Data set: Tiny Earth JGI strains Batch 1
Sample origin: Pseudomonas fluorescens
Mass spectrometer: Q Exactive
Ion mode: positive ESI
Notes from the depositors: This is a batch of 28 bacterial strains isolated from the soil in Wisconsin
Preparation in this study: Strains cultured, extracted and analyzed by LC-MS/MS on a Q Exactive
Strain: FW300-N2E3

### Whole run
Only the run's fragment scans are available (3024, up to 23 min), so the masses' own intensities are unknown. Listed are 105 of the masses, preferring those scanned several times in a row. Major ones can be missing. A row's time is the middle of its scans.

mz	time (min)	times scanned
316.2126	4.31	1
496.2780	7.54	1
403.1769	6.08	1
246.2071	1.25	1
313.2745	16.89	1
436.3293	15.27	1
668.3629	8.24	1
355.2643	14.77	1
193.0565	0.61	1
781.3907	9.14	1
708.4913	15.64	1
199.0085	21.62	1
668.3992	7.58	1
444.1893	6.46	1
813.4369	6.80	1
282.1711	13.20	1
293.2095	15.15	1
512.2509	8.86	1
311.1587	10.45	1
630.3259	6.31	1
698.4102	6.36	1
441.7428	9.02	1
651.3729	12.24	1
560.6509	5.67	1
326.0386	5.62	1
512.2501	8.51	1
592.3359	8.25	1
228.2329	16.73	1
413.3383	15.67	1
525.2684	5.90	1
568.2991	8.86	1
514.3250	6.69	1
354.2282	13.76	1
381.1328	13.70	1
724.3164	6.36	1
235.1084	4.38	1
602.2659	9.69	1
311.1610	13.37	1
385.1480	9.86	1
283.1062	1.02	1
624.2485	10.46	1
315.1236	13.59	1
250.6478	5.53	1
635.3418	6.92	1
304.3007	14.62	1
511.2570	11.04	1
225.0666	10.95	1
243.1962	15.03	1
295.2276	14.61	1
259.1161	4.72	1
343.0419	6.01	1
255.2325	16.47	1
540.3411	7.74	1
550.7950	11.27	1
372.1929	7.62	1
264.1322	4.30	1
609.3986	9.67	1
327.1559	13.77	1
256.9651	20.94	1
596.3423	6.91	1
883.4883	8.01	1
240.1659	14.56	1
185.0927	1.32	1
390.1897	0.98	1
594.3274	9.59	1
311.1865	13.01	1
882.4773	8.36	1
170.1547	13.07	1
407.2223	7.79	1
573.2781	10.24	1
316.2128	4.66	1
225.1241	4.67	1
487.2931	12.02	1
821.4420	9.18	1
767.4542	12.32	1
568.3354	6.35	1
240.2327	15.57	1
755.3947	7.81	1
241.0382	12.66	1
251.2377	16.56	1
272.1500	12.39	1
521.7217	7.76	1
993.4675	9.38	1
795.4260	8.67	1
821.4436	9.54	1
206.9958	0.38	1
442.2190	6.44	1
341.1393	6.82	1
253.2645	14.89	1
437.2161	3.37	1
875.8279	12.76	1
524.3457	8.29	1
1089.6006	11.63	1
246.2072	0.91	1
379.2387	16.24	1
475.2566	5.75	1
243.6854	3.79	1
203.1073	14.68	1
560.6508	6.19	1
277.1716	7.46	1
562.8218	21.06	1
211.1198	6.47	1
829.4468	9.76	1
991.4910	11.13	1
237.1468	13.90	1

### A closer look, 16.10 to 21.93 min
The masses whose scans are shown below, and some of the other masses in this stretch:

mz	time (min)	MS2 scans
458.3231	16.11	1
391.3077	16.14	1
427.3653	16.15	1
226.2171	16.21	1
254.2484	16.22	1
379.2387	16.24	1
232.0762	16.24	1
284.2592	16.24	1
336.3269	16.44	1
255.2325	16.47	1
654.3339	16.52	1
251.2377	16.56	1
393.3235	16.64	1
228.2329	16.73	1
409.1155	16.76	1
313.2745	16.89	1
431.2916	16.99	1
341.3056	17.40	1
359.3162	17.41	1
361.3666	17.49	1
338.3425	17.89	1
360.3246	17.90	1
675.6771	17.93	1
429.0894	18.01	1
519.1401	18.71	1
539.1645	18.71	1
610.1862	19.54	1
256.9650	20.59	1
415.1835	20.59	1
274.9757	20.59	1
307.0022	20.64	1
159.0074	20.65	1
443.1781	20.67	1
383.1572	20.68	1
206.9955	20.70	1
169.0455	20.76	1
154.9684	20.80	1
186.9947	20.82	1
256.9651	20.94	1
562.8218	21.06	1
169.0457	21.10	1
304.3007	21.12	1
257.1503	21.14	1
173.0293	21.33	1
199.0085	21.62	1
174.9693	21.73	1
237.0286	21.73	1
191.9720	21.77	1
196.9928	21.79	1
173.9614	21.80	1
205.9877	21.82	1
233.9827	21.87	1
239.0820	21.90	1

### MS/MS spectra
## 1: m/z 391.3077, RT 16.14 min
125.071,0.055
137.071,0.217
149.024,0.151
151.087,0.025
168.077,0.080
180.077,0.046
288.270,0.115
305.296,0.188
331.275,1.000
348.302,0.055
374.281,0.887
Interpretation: Ion formula probably C22H39N4O2+. Confidence 0.80.
Peaks: 374.281 = C22H36N3O2+ (loss of NH3) | 348.302 = C21H38N3O+ (loss of HNCO) | 331.275 = C21H35N2O+ (loss of CH4N2O) | 305.296 = C20H37N2+ (loss of C2H2N2O2) | 288.270 = C20H34N+ | 180.077 = C8H10N3O2+ | 168.077 = C7H10N3O2+ | 137.071 = C7H9N2O+ | 125.071 = C6H9N2O+

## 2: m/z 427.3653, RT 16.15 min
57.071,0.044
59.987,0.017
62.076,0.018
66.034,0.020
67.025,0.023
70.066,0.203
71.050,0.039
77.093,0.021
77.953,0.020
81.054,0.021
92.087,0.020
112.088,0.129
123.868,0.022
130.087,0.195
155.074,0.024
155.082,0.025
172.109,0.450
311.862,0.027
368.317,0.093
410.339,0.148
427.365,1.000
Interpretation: [M+H]+ of C23H46N4O3; a weak lead is CCCCCCCCCCCCCCCC(=O)NC(CCCN=C(N)N)C(=O)OC or something close to it. Confidence 0.69. Class: Carboxylic acids and derivatives.
Peaks: 427.365 = C23H47N4O3+ (precursor) | 410.339 = C23H44N3O3+ (loss of NH3) | 368.317 = C22H42NO3+ (loss of CH5N3) | 172.109 = C7H14N3O2+ | 155.082 = C7H11N2O2+ | 130.087 = C6H12NO2+ | 112.088 = C5H10N3+ | 71.050 = C4H7O+ | 70.066 = C4H8N+ | 66.034 = C4H4N+ | 57.071 = C4H9+

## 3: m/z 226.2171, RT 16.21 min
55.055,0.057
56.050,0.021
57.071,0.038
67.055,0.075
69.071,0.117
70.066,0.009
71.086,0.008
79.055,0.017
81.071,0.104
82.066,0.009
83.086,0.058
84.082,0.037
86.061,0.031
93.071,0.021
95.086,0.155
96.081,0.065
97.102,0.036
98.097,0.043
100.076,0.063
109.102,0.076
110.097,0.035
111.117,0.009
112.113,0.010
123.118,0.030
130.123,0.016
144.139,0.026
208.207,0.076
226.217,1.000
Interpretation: Likely formula C14H27NO ([M+H]+, ion C14H28NO+). Confidence 0.82.
Peaks: 226.217 = C14H28NO+ (precursor) | 208.207 = C14H26N+ (loss of H2O) | 144.139 = C8H18NO+ (loss of C6H10) | 130.123 = C7H16NO+ (loss of C7H12) | 123.118 = C9H15+ | 112.113 = C7H14N+ | 111.117 = C8H15+ | 110.097 = C7H12N+ | 109.102 = C8H13+ | 100.076 = C5H10NO+ | 98.097 = C6H12N+ | 97.102 = C7H13+ | 96.081 = C6H10N+ | 95.086 = C7H11+ | 93.071 = C7H9+ | 86.061 = C4H8NO+ | 84.082 = C5H10N+ | 83.086 = C6H11+ | 82.066 = C5H8N+ | 81.071 = C6H9+ | 79.055 = C6H7+ | 71.086 = C5H11+ | 70.066 = C4H8N+ | 69.071 = C5H9+ | 67.055 = C5H7+ | 57.071 = C4H9+ | 56.050 = C3H6N+ | 55.055 = C4H7+

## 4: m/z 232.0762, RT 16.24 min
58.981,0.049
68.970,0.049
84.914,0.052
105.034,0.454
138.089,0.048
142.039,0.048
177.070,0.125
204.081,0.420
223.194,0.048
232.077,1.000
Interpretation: [M+H-H2O]+ of C16H11NO2, probably 2-Cyano-3,3-diphenylacrylic acid, N#CC(C(=O)O)=C(c1ccccc1)c1ccccc1. Confidence 0.76. Class: Benzene and substituted derivatives.
Chance of each structure for C16H11NO2 [M+H-H2O]+: 2-Cyano-3,3-diphenylacrylic acid, N#CC(C(=O)O)=C(c1ccccc1)c1ccccc1 (0.76) | something else (0.24)
Peaks: 232.077 = C16H10NO+ (precursor) | 204.081 = C15H10N+ (loss of CO) | 177.070 = C14H9+ (loss of C2HNO) | 105.034 = C7H5O+

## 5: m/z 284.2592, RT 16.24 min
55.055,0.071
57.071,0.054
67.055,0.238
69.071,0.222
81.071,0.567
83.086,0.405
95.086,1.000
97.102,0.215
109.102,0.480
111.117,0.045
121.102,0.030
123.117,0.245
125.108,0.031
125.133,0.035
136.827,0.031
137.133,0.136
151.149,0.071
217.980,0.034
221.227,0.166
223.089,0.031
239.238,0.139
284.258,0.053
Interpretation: Ion formula probably C17H34NO2+. Confidence 0.82.
Peaks: 284.258 = C17H34NO2+ (precursor) | 239.238 = C16H31O+ (loss of CH3NO) | 221.227 = C16H29+ (loss of CH5NO2) | 151.149 = C11H19+ | 137.133 = C10H17+ | 123.117 = C9H15+ | 111.117 = C8H15+ | 109.102 = C8H13+ | 97.102 = C7H13+ | 95.086 = C7H11+ | 83.086 = C6H11+ | 81.071 = C6H9+ | 69.071 = C5H9+ | 67.055 = C5H7+ | 57.071 = C4H9+ | 55.055 = C4H7+

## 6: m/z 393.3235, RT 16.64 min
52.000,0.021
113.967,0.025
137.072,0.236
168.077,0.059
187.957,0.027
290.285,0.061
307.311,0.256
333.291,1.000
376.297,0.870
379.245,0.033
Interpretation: Composition C22H41N4O2+; not identified further. Confidence 0.99.
Peaks: 376.297 = C22H38N3O2+ (loss of NH3) | 333.291 = C21H37N2O+ (loss of CH4N2O) | 307.311 = C20H39N2+ (loss of C2H2N2O2) | 290.285 = C20H36N+ | 168.077 = C7H10N3O2+ | 137.072 = C7H9N2O+

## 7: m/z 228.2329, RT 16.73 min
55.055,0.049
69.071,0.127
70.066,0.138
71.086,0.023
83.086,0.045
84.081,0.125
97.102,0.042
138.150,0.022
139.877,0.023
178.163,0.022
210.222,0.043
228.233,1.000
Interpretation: Likely formula C14H29NO ([M+H]+, ion C14H30NO+). Confidence 0.83.
Peaks: 228.233 = C14H30NO+ (precursor) | 210.222 = C14H28N+ (loss of H2O) | 97.102 = C7H13+ | 84.081 = C5H10N+ | 83.086 = C6H11+ | 71.086 = C5H11+ | 70.066 = C4H8N+ | 69.071 = C5H9+ | 55.055 = C4H7+

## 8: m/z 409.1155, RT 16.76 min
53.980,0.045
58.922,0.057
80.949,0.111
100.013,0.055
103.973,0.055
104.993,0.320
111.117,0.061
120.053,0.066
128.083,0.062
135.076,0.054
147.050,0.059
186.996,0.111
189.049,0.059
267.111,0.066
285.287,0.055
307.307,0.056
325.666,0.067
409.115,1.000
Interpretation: By mass alone: 128.083 C5H10N3O+, 111.117 C8H15+.

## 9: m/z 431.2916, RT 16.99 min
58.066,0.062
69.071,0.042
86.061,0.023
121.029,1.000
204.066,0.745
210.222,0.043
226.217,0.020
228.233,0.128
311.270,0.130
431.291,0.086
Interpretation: Ion formula probably C25H39N2O4+. Confidence 0.81.
Peaks: 431.291 = C25H39N2O4+ (precursor) | 311.270 = C18H35N2O2+ | 228.233 = C14H30NO+ | 210.222 = C14H28N+ | 204.066 = C11H10NO3+ | 121.029 = C7H5O2+ | 69.071 = C5H9+ | 58.066 = C3H8N+

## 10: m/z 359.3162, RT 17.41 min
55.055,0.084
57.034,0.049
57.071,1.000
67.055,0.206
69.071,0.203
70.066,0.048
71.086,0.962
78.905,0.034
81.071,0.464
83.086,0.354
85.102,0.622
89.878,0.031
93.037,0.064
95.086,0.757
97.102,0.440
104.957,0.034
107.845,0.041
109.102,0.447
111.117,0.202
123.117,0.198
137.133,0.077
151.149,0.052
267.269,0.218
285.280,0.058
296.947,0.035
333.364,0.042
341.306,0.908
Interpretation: Likely the lipid MG 18:0 (C21H42O4, [M+H]+). Confidence 0.75.
Peaks: 341.306 = C21H41O3+ (loss of H2O) | 285.280 = C18H37O2+ (loss of C3H6O2) | 267.269 = C18H35O+ (loss of C3H8O3) | 151.149 = C11H19+ | 137.133 = C10H17+ | 123.117 = C9H15+ | 111.117 = C8H15+ | 109.102 = C8H13+ | 97.102 = C7H13+ | 95.086 = C7H11+ | 85.102 = C6H13+ | 83.086 = C6H11+ | 81.071 = C6H9+ | 71.086 = C5H11+ | 69.071 = C5H9+ | 67.055 = C5H7+ | 57.071 = C4H9+ | 57.034 = C3H5O+ | 55.055 = C4H7+

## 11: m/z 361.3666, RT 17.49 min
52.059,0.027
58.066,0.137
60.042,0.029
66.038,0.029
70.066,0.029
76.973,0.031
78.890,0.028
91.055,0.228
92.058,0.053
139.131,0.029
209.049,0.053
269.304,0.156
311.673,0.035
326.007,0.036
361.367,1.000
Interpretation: Composition C25H46N+; not identified further. What was isolated is the M+1 isotope of that ion.

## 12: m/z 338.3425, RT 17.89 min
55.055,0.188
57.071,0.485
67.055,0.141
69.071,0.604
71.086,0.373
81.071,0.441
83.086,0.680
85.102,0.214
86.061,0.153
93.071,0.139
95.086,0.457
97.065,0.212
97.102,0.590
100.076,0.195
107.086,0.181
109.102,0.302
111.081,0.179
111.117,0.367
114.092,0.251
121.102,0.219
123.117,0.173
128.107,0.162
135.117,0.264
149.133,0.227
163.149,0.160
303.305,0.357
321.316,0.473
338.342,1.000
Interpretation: Likely the lipid FA 22:1 amide (C22H43NO, [M+H]+). Confidence 0.85.
Peaks: 338.342 = C22H44NO+ (precursor) | 321.316 = C22H41O+ (loss of NH3) | 303.305 = C22H39+ (loss of H2O + NH3) | 163.149 = C12H19+ | 149.133 = C11H17+ | 135.117 = C10H15+ | 128.107 = C7H14NO+ | 123.117 = C9H15+ | 121.102 = C9H13+ | 114.092 = C6H12NO+ | 111.117 = C8H15+ | 111.081 = C7H11O+ | 109.102 = C8H13+ | 107.086 = C8H11+ | 100.076 = C5H10NO+ | 97.102 = C7H13+ | 97.065 = C6H9O+ | 95.086 = C7H11+ | 93.071 = C7H9+ | 86.061 = C4H8NO+ | 85.102 = C6H13+ | 83.086 = C6H11+ | 81.071 = C6H9+ | 71.086 = C5H11+ | 69.071 = C5H9+ | 67.055 = C5H7+ | 57.071 = C4H9+ | 55.055 = C4H7+

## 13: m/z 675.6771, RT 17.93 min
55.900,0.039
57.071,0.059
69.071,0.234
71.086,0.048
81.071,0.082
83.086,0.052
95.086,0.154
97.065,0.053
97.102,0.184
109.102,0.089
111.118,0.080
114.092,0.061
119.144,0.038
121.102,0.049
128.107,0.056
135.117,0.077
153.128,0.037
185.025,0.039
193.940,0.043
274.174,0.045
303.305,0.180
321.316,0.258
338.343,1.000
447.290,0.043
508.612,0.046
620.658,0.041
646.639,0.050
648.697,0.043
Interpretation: Appears at about the same time as scan 12, and together they fit one molecule, C22H43NO, as [M+H]+ there and [2M+H]+ here. A weak lead: FA 22:1 amide, C22H43NO, [2M+H]+. Another ion of the same compound would help confirm this. Confidence 0.61.
Peaks: 338.343 = C22H44NO+ | 321.316 = C22H41O+ | 303.305 = C22H39+ | 135.117 = C10H15+ | 128.107 = C7H14NO+ | 121.102 = C9H13+ | 114.092 = C6H12NO+ | 111.118 = C8H15+ | 109.102 = C8H13+ | 97.102 = C7H13+ | 97.065 = C6H9O+ | 95.086 = C7H11+ | 83.086 = C6H11+ | 81.071 = C6H9+ | 71.086 = C5H11+ | 69.071 = C5H9+ | 57.071 = C4H9+

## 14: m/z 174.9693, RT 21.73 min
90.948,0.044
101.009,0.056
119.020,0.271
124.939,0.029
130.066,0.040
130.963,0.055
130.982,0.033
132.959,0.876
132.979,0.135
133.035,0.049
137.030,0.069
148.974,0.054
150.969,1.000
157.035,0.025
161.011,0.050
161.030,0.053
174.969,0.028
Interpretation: Likely iron adduct ion: FeC4H7O4+. Confidence 0.69.

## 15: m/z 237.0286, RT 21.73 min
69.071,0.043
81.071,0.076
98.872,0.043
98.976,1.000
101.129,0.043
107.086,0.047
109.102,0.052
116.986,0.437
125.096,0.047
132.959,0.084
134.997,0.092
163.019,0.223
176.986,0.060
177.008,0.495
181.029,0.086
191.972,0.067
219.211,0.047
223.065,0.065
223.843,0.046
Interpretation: Likely calcium adduct ion: CaC7H12NO4Na+. Confidence 0.77.

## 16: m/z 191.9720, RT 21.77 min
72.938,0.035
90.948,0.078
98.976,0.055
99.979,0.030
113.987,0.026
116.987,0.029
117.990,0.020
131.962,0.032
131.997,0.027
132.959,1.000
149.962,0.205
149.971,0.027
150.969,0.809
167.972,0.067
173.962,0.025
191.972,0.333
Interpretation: Reads as inorganic or metal-containing ion. Confidence 0.80.

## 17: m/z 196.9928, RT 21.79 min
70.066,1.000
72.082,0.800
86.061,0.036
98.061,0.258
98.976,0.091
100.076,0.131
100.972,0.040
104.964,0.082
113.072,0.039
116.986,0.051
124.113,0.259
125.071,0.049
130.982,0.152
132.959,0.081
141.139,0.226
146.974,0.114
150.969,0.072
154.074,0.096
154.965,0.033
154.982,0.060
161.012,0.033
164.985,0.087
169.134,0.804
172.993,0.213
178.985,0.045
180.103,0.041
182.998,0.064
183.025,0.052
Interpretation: Reads as inorganic or metal-containing ion. A better scan would help confirm this. Confidence 0.68.

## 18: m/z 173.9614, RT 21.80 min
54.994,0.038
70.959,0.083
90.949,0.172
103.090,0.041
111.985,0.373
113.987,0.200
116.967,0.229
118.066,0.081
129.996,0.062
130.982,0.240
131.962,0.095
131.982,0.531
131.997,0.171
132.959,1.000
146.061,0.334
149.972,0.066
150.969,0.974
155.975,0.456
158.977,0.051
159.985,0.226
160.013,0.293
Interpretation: Reads as inorganic or metal-containing ion. Confidence 0.80.

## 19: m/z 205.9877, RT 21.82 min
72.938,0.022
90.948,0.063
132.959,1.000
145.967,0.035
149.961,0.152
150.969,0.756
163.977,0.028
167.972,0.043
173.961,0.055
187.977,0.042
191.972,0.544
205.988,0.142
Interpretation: Reads as inorganic or metal-containing ion. Confidence 0.80.

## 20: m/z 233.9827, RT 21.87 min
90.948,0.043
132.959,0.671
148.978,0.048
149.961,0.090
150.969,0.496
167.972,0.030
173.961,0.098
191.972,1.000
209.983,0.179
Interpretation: Reads as inorganic or metal-containing ion. Confidence 0.80.

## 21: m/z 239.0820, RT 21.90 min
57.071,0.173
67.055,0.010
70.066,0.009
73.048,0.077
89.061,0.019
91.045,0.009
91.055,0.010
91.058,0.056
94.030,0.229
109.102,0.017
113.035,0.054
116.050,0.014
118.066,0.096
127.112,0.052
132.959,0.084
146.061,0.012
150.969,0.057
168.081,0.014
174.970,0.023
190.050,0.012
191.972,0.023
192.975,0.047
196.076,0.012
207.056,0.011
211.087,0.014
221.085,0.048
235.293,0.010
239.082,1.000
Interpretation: Likely formula C14H10N2O2 ([M+H]+, ion C14H11N2O2+).

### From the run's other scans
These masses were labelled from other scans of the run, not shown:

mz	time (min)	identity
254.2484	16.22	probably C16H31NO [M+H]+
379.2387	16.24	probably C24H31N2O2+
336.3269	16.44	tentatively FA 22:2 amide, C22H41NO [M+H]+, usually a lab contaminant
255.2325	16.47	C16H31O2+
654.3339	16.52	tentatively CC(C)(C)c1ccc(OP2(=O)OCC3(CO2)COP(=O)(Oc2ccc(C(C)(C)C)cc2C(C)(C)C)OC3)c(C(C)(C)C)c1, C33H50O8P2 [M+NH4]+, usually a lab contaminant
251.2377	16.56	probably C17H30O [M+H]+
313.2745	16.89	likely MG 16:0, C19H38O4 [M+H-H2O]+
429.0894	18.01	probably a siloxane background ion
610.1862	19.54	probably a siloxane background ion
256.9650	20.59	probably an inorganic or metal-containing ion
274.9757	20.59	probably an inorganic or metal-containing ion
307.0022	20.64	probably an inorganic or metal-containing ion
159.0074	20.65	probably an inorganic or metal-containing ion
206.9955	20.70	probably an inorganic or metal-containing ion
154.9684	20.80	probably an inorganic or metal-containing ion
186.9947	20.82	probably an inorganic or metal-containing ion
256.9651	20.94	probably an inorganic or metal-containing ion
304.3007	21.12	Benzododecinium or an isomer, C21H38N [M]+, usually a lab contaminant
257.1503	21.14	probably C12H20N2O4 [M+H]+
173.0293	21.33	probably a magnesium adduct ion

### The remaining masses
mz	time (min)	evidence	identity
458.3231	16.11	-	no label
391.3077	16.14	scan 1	tentatively C22H39N4O2+
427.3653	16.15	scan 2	tentatively CCCCCCCCCCCCCCCC(=O)NC(CCCN=C(N)N)C(=O)OC or an isomer, C23H46N4O3 [M+H]+
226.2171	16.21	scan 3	probably C14H27NO [M+H]+
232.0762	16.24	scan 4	likely 2-Cyano-3,3-diphenylacrylic acid, C16H11NO2 [M+H-H2O]+
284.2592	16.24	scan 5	tentatively C17H34NO2+
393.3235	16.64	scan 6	C22H41N4O2+
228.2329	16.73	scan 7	probably C14H29NO [M+H]+
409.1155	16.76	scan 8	no label
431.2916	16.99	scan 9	tentatively C25H39N2O4+
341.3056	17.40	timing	probably [M+H-H2O]+ of the molecule that gives 359.3162 (likely MG 18:0)
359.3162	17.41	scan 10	likely MG 18:0, C21H42O4 [M+H]+
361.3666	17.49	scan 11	perhaps an isotope peak of C25H46N+
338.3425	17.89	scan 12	likely FA 22:1 amide, C22H43NO [M+H]+, usually a lab contaminant
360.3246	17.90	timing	probably [M+Na]+ of the molecule that gives 338.3425 (likely FA 22:1 amide), usually a lab contaminant
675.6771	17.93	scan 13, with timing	probably [2M+H]+ of the molecule that gives 338.3425 (likely FA 22:1 amide), usually a lab contaminant
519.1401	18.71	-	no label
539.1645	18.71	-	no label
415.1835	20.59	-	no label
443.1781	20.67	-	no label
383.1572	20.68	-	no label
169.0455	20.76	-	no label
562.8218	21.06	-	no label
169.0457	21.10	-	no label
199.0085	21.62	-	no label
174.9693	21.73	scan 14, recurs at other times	probably an iron adduct ion (perhaps background, or a peak's tail)
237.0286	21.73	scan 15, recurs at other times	probably a calcium adduct ion (perhaps background, or a peak's tail)
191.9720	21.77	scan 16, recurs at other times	probably an inorganic or metal-containing ion (perhaps background, or a peak's tail)
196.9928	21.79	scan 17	probably an inorganic or metal-containing ion
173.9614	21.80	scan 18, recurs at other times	probably an inorganic or metal-containing ion (perhaps background, or a peak's tail)
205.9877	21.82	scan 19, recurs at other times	probably an inorganic or metal-containing ion (perhaps background, or a peak's tail)
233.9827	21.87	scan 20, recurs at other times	probably an inorganic or metal-containing ion (perhaps background, or a peak's tail)
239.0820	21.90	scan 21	probably C14H10N2O2 [M+H]+

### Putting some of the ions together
- At 17.41 min, 2 masses probably come from one molecule, likely MG 18:0 (C21H42O4): 359.3162 [M+H]+ and 341.3056 [M+H-H2O]+.
- At 17.89 min, 3 masses probably come from one molecule, likely FA 22:1 amide (C22H43NO), usually a lab contaminant: 338.3425 [M+H]+, 360.3246 [M+Na]+ and 675.6771 [2M+H]+.